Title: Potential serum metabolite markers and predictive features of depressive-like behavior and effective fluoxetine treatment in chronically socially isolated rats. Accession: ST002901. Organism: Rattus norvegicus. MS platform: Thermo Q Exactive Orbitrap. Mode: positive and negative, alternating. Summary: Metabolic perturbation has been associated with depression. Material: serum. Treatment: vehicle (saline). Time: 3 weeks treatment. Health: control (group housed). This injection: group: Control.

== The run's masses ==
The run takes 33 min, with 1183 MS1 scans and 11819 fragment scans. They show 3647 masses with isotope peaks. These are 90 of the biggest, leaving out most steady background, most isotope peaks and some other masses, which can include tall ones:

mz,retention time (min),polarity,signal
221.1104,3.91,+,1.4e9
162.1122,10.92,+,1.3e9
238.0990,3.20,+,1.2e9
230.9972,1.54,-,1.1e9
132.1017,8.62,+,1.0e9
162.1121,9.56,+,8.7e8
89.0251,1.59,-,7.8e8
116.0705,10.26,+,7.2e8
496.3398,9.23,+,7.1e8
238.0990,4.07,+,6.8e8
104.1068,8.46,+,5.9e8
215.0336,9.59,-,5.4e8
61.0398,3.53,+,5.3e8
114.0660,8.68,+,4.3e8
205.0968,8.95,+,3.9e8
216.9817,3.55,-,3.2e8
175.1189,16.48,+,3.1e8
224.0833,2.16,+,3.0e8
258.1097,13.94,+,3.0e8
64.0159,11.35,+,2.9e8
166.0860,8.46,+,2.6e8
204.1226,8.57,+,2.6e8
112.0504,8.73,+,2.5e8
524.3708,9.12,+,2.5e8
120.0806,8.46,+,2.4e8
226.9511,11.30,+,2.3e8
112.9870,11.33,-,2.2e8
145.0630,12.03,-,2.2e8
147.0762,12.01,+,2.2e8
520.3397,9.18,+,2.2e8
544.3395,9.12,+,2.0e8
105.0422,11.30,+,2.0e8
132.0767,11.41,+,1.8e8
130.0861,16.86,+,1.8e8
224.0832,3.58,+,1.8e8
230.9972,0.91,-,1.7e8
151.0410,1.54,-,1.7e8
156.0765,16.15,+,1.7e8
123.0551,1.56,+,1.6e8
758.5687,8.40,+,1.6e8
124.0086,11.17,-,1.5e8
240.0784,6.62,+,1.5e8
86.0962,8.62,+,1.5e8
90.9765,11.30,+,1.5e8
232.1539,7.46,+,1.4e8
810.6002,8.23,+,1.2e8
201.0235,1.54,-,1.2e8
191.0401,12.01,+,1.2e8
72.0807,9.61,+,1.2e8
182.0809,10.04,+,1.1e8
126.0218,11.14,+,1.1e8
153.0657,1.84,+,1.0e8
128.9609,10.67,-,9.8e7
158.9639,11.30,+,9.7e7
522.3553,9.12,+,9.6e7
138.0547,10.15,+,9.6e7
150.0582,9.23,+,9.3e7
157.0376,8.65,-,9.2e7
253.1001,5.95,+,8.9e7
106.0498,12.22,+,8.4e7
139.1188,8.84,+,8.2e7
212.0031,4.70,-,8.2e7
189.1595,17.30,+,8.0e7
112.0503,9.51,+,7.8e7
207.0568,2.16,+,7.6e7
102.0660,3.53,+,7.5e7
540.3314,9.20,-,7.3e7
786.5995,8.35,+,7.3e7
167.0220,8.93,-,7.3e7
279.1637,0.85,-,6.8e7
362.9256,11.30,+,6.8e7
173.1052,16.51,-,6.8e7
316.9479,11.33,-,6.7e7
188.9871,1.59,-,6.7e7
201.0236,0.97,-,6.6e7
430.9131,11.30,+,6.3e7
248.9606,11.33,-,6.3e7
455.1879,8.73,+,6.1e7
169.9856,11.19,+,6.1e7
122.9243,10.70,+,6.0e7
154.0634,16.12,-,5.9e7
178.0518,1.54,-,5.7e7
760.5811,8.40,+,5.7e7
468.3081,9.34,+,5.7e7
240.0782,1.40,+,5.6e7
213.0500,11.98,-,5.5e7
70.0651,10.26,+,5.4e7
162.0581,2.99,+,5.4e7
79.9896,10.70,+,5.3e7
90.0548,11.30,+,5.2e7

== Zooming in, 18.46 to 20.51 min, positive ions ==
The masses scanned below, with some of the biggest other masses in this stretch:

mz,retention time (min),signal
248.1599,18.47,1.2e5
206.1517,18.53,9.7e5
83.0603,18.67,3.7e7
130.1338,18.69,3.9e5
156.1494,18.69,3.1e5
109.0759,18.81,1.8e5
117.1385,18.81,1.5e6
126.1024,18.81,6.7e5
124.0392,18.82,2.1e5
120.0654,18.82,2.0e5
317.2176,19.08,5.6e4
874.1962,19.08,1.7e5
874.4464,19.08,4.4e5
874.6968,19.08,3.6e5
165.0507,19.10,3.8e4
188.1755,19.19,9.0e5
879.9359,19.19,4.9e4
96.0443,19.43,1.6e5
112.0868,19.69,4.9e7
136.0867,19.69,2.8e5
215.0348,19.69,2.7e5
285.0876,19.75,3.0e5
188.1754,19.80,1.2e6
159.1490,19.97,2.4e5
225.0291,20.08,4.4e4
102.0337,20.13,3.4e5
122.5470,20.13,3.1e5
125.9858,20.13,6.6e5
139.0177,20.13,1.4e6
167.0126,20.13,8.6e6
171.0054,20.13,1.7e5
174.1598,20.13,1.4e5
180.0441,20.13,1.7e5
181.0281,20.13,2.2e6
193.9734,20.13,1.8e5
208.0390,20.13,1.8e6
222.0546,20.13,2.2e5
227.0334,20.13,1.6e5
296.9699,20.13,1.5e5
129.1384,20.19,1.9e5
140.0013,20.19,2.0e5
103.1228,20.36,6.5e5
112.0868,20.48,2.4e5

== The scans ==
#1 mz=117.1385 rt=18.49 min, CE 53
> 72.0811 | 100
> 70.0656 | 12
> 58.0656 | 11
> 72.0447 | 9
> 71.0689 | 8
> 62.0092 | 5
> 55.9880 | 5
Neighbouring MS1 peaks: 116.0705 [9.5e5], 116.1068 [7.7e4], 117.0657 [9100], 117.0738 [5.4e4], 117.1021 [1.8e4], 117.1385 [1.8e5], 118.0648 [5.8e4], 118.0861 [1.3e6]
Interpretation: [M+H]+ of C6H16N2; best candidate, uncertain: Tetramethylethylenediamine, CN(C)CCN(C)C. Likely class: Organonitrogen compounds.
Annotated peaks: 72.0811 C4H10N+ (C2H7N lost) | 58.0656 C3H8N+ (C3H9N lost)
Chance of each structure for C6H16N2 [M+H]+: Tetramethylethylenediamine, CN(C)CCN(C)C, p=62% | N,N'-Diethylethylenediamine, CCNCCNCC, p=9% | other, p=29%

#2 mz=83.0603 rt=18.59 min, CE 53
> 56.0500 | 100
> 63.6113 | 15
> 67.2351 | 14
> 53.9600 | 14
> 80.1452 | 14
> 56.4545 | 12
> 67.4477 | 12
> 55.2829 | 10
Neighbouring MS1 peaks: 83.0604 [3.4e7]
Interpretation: Ion C4H7N2+, likely [M+H]+ of C4H6N2; structure open. This scan alone may not settle the call.
Annotated peaks: 56.0500 C3H6N+ (HCN lost)
Chance of each structure for C4H6N2 [M+H]+: Fomepizole, Cc1cn[nH]c1, p=37% | 1-Methylimidazole, Cn1ccnc1, p=10% | 4-methylimidazole, Cc1cnc[nH]1, p=8% | other, p=45%

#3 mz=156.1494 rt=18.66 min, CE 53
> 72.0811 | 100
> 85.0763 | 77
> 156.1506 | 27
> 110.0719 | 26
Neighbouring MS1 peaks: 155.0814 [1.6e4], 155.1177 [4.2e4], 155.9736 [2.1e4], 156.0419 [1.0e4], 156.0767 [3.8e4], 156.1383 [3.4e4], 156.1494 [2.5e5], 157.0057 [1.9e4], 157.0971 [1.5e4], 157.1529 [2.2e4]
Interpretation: Ion C8H18N3+, likely [M+H]+ of C8H17N3; structure open.
Annotated peaks: 156.1506 precursor | 85.0763 C4H9N2+ (C4H9N lost) | 72.0811 C4H10N+ (C4H8N2 lost)

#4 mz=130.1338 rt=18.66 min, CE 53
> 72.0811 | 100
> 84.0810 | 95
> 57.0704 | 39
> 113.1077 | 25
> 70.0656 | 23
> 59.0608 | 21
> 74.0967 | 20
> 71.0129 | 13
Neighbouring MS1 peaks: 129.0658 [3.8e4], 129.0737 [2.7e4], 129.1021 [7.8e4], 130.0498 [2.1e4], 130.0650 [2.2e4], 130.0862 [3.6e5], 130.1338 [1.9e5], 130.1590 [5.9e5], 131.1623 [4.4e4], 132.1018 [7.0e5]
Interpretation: Ion C6H16N3+, likely [M+H]+ of C6H15N3; structure open. Likely class: Organonitrogen compounds.
Annotated peaks: 113.1077 C6H13N2+ (NH3 lost) | 84.0810 C5H10N+ (CH6N2 lost) | 74.0967 C4H12N+ (C2H4N2 lost) | 72.0811 C4H10N+ (C2H6N2 lost) | 70.0656 C4H8N+ (C2H8N2 lost) | 59.0608 C2H7N2+ (C4H9N lost) | 57.0704 C4H9+ (C2H7N3 lost)
Chance of each structure for C6H15N3 [M+H]+: N=CCNCCCCN (in silico), p=20% | other, p=80%

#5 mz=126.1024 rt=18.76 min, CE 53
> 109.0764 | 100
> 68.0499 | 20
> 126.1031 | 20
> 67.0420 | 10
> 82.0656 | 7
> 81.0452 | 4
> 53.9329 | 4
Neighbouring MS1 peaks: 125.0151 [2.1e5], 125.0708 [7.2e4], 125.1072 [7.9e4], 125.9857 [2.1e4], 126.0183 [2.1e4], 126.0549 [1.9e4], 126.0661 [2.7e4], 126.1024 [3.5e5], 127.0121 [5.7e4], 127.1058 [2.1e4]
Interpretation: Ion C6H12N3+, likely [M+H]+ of C6H11N3; structure open. Likely class: Organonitrogen compounds.
Annotated peaks: 126.1031 precursor | 109.0764 C6H9N2+ (NH3 lost) | 82.0656 C5H8N+ (CH4N2 lost) | 81.0452 C4H5N2+ (C2H7N lost) | 68.0499 C4H6N+ (C2H6N2 lost)

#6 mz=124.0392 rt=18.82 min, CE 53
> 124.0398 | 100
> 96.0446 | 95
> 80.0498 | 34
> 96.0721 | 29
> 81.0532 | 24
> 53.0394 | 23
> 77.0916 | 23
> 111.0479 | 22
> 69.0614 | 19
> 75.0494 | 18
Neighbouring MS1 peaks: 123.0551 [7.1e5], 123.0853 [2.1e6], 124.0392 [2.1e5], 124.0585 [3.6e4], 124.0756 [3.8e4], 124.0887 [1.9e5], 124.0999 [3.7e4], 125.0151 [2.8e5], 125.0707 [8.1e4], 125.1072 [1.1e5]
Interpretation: Ion C6H6NO2+, likely [M+H]+ of C6H5NO2; structure open. Likely class: Pyridines and derivatives.
Annotated peaks: 124.0398 precursor | 96.0446 C5H6NO+ (CO lost) | 80.0498 C5H6N+ (CO2 lost) | 53.0394 C4H5+ (C2HNO2 lost)
Chance of each structure for C6H5NO2 [M+H]+: nicotinic acid, O=C(O)c1cccnc1, p=49% | Isonicotinic acid, O=C(O)c1ccncc1, p=18% | other, p=33%

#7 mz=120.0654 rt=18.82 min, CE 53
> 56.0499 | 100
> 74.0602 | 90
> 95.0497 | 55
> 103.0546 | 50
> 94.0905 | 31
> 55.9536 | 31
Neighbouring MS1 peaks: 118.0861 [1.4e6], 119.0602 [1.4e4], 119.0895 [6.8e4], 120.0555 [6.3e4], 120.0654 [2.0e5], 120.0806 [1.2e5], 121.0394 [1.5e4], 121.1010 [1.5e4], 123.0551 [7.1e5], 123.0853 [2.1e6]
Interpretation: Ion C4H10NO3+, likely [M+H]+ of C4H9NO3; structure open. Likely class: Carboxylic acids and derivatives.
Annotated peaks: 74.0602 C3H8NO+ (CH2O2 lost) | 56.0499 C3H6N+ (CH2O2 + H2O lost)
Chance of each structure for C4H9NO3 [M+H]+: threonine, CC(O)C(N)C(=O)O, p=13% | O=C(O)CNCCO, p=13% | Homoserine, NC(CCO)C(=O)O, p=6% | other, p=68%

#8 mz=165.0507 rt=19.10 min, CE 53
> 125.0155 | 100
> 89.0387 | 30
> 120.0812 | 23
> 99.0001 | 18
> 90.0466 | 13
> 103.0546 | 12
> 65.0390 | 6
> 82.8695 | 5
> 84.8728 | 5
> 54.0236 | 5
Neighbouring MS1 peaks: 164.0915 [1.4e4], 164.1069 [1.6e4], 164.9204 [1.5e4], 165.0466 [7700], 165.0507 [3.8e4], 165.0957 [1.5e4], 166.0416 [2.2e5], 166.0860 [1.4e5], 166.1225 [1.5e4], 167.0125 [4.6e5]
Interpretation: No confident match or formula. The spectrum may be mixed.

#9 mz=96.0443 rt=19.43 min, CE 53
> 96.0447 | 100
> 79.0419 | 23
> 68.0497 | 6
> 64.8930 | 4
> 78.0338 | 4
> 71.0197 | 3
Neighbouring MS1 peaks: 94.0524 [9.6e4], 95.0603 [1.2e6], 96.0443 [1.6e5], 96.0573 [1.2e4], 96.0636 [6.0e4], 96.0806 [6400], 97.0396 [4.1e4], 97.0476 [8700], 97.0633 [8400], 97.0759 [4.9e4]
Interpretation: Composition C5H6NO+; not identified further.
Annotated peaks: 96.0447 precursor | 79.0419 C5H5N+• | 78.0338 C5H4N+ (H2O lost) | 68.0497 C4H6N+ (CO lost)
Chance of each structure for C5H5NO [M+H]+: Pyridine-N-oxide, [O-][n+]1ccccc1, p=33% | 3-hydroxypyridine, Oc1cccnc1, p=8% | [O-]C1C=CC=[N+]=C1, p=7% | other, p=52%

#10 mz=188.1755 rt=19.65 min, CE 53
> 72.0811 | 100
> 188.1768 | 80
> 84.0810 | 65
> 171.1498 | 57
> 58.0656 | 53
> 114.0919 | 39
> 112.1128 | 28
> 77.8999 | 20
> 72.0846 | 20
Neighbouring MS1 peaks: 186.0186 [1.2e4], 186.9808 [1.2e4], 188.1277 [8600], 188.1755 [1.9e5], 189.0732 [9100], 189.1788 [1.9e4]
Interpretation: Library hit: N8-Acetylspermidine; C9H21N3O; [M+H]+; C(CCNCCCN)CN=C(C)O. Class: Organic acids and derivatives > Carboximidic acids and derivatives.
Annotated peaks: 188.1768 precursor | 171.1498 C9H19N2O+ (NH3 lost) | 114.0919 C6H12NO+ (*CCCCN=C(C)O) | 112.1128 C7H14N+ (C2H8N2O lost) | 84.0810 C5H10N+ | 72.0811 C4H10N+ | 58.0656 C3H8N+

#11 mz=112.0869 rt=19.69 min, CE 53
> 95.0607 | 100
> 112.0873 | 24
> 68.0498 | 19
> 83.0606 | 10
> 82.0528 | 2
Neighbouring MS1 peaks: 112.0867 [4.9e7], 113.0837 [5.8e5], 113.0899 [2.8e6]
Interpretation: Neutral formula C5H9N3 ([M+H]+); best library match Histamine, SMILES NCCc1c[nH]cn1. Compound class: Organic nitrogen compounds / Organonitrogen compounds.
Annotated peaks: 112.0873 precursor | 95.0607 C5H7N2+ (NH3 lost) | 83.0606 C4H7N2+ (CH3N lost) | 68.0498 C4H6N+ (CH4N2 lost)

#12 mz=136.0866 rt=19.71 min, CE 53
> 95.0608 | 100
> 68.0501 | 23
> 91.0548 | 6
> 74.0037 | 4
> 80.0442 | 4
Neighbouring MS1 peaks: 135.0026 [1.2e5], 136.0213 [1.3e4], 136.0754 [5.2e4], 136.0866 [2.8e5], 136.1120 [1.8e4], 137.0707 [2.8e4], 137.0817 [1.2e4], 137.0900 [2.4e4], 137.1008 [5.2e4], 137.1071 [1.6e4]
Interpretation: Composition C7H10N3+; not identified further.
Annotated peaks: 95.0608 C5H7N2+ (C2H3N lost) | 68.0501 C4H6N+ (C3H4N2 lost)

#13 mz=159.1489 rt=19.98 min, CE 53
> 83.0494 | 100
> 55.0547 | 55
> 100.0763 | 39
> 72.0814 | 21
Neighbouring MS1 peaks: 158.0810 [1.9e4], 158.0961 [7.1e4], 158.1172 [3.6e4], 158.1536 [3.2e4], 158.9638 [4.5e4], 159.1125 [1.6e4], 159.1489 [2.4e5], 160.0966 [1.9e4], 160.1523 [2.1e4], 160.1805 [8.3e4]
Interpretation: Composition C8H19N2O+; not identified further.
Annotated peaks: 100.0763 C5H10NO+ (C3H9N lost) | 83.0494 C5H7O+ | 72.0814 C4H10N+ (C4H9NO lost) | 55.0547 C4H7+
Chance of each structure for C8H19N2O [M]+: (5-amino-5-oxopentyl)-trimethylazanium, C[N+](C)(C)CCCCC(N)=O, p=7% | (5-amino-5-oxopentan-2-yl)-trimethylazanium, CC(CCC(N)=O)[N+](C)(C)C, p=4% | CC(CC(N)=O)C[N+](C)(C)C (in silico), p=3% | other, p=86%

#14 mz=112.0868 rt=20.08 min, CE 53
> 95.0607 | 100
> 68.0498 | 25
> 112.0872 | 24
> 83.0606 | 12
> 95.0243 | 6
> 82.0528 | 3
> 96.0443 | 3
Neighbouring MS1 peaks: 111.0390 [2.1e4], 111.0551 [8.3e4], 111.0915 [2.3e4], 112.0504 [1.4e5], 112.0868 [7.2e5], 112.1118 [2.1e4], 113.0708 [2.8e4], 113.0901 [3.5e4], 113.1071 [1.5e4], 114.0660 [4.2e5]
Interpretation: Best structure, with high confidence: Histamine, NCCc1c[nH]cn1 (C5H9N3, [M+H]+). Likely class: Organonitrogen compounds.
Annotated peaks: 112.0872 precursor | 95.0607 C5H7N2+ (NH3 lost) | 83.0606 C4H7N2+ (CH3N lost) | 68.0498 C4H6N+ (CH4N2 lost)
Chance of each structure for C5H9N3 [M+H]+: Histamine, NCCc1c[nH]cn1, p=96% | other, p=4%

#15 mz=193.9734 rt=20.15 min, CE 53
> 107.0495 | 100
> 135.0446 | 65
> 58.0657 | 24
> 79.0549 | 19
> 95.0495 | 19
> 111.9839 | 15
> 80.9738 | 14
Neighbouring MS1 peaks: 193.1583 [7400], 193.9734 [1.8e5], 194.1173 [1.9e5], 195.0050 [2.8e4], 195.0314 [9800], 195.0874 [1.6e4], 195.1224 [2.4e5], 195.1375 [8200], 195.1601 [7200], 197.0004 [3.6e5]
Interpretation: Not annotated. The spectrum may be mixed.

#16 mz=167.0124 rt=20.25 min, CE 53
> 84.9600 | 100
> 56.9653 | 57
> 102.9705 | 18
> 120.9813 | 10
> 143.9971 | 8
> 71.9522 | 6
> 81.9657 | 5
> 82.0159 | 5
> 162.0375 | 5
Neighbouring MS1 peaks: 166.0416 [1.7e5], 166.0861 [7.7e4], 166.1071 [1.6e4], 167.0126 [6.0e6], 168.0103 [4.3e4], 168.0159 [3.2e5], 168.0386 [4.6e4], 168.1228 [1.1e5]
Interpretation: Likely calcium adduct ion: CaC5H7N2O2+.

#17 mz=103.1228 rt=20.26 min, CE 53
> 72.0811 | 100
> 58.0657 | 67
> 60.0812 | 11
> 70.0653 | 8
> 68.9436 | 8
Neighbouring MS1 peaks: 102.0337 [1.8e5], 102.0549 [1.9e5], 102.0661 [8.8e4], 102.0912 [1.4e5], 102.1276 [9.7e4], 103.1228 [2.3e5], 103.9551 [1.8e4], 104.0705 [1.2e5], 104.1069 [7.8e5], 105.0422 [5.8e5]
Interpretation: Ion C5H15N2+, likely [M+H]+ of C5H14N2; structure open. Likely class: Organonitrogen compounds.
Annotated peaks: 72.0811 C4H10N+ (CH5N lost) | 60.0812 C3H10N+ (C2H5N lost) | 58.0657 C3H8N+ (C2H7N lost)

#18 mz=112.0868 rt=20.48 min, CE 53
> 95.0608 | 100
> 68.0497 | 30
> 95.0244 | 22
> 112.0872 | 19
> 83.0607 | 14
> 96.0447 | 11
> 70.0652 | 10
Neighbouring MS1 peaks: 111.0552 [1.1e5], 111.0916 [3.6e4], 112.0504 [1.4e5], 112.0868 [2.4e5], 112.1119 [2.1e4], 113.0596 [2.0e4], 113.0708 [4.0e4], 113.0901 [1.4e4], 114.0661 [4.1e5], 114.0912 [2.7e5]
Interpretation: Composition C5H10N3+; not identified further. Likely class: Organonitrogen compounds.
Annotated peaks: 112.0872 precursor | 95.0608 C5H7N2+ (NH3 lost) | 83.0607 C4H7N2+ (CH3N lost) | 70.0652 C4H8N+ (CH2N2 lost) | 68.0497 C4H6N+ (CH4N2 lost)

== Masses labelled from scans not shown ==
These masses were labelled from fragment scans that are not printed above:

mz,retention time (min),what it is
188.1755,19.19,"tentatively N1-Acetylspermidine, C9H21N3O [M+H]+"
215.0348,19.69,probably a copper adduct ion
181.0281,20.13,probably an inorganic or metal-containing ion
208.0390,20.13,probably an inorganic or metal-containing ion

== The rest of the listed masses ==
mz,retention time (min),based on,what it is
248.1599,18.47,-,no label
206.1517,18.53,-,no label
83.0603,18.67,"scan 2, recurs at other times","probably C4H6N2 [M+H]+ (perhaps background, or a peak's tail)"
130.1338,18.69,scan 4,probably C6H15N3 [M+H]+
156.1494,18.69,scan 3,probably C8H17N3 [M+H]+
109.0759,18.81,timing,probably [M+H-NH3]+ of the molecule that gives 126.1024 (C6H11N3)
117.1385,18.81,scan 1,"tentatively Tetramethylethylenediamine, C6H16N2 [M+H]+, usually a lab contaminant"
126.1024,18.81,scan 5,probably C6H11N3 [M+H]+
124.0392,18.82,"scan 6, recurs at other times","probably C6H5NO2 [M+H]+ (perhaps background, or a peak's tail)"
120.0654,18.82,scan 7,probably C4H9NO3 [M+H]+
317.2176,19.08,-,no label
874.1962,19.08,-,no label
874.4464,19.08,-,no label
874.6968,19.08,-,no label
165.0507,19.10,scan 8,no label
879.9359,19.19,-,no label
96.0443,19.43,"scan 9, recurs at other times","C5H6NO+ (perhaps background, or a peak's tail)"
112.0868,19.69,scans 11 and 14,"putatively Histamine, C5H9N3 [M+H]+"
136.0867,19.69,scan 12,C7H10N3+
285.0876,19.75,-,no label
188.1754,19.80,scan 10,"putatively N8-Acetylspermidine, C9H21N3O [M+H]+"
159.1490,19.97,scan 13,C8H19N2O+
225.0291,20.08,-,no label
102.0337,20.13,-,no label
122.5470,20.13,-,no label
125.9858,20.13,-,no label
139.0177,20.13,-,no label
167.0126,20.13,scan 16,probably a calcium adduct ion
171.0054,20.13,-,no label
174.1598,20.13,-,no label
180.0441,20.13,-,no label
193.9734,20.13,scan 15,no label
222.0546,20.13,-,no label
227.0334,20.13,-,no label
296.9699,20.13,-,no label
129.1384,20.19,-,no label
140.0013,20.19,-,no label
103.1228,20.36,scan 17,probably C5H14N2 [M+H]+
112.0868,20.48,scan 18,C5H10N3+

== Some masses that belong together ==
- At 18.81 min, 2 masses probably come from one molecule, C6H11N3: 126.1024 [M+H]+ and 109.0759 [M+H-NH3]+.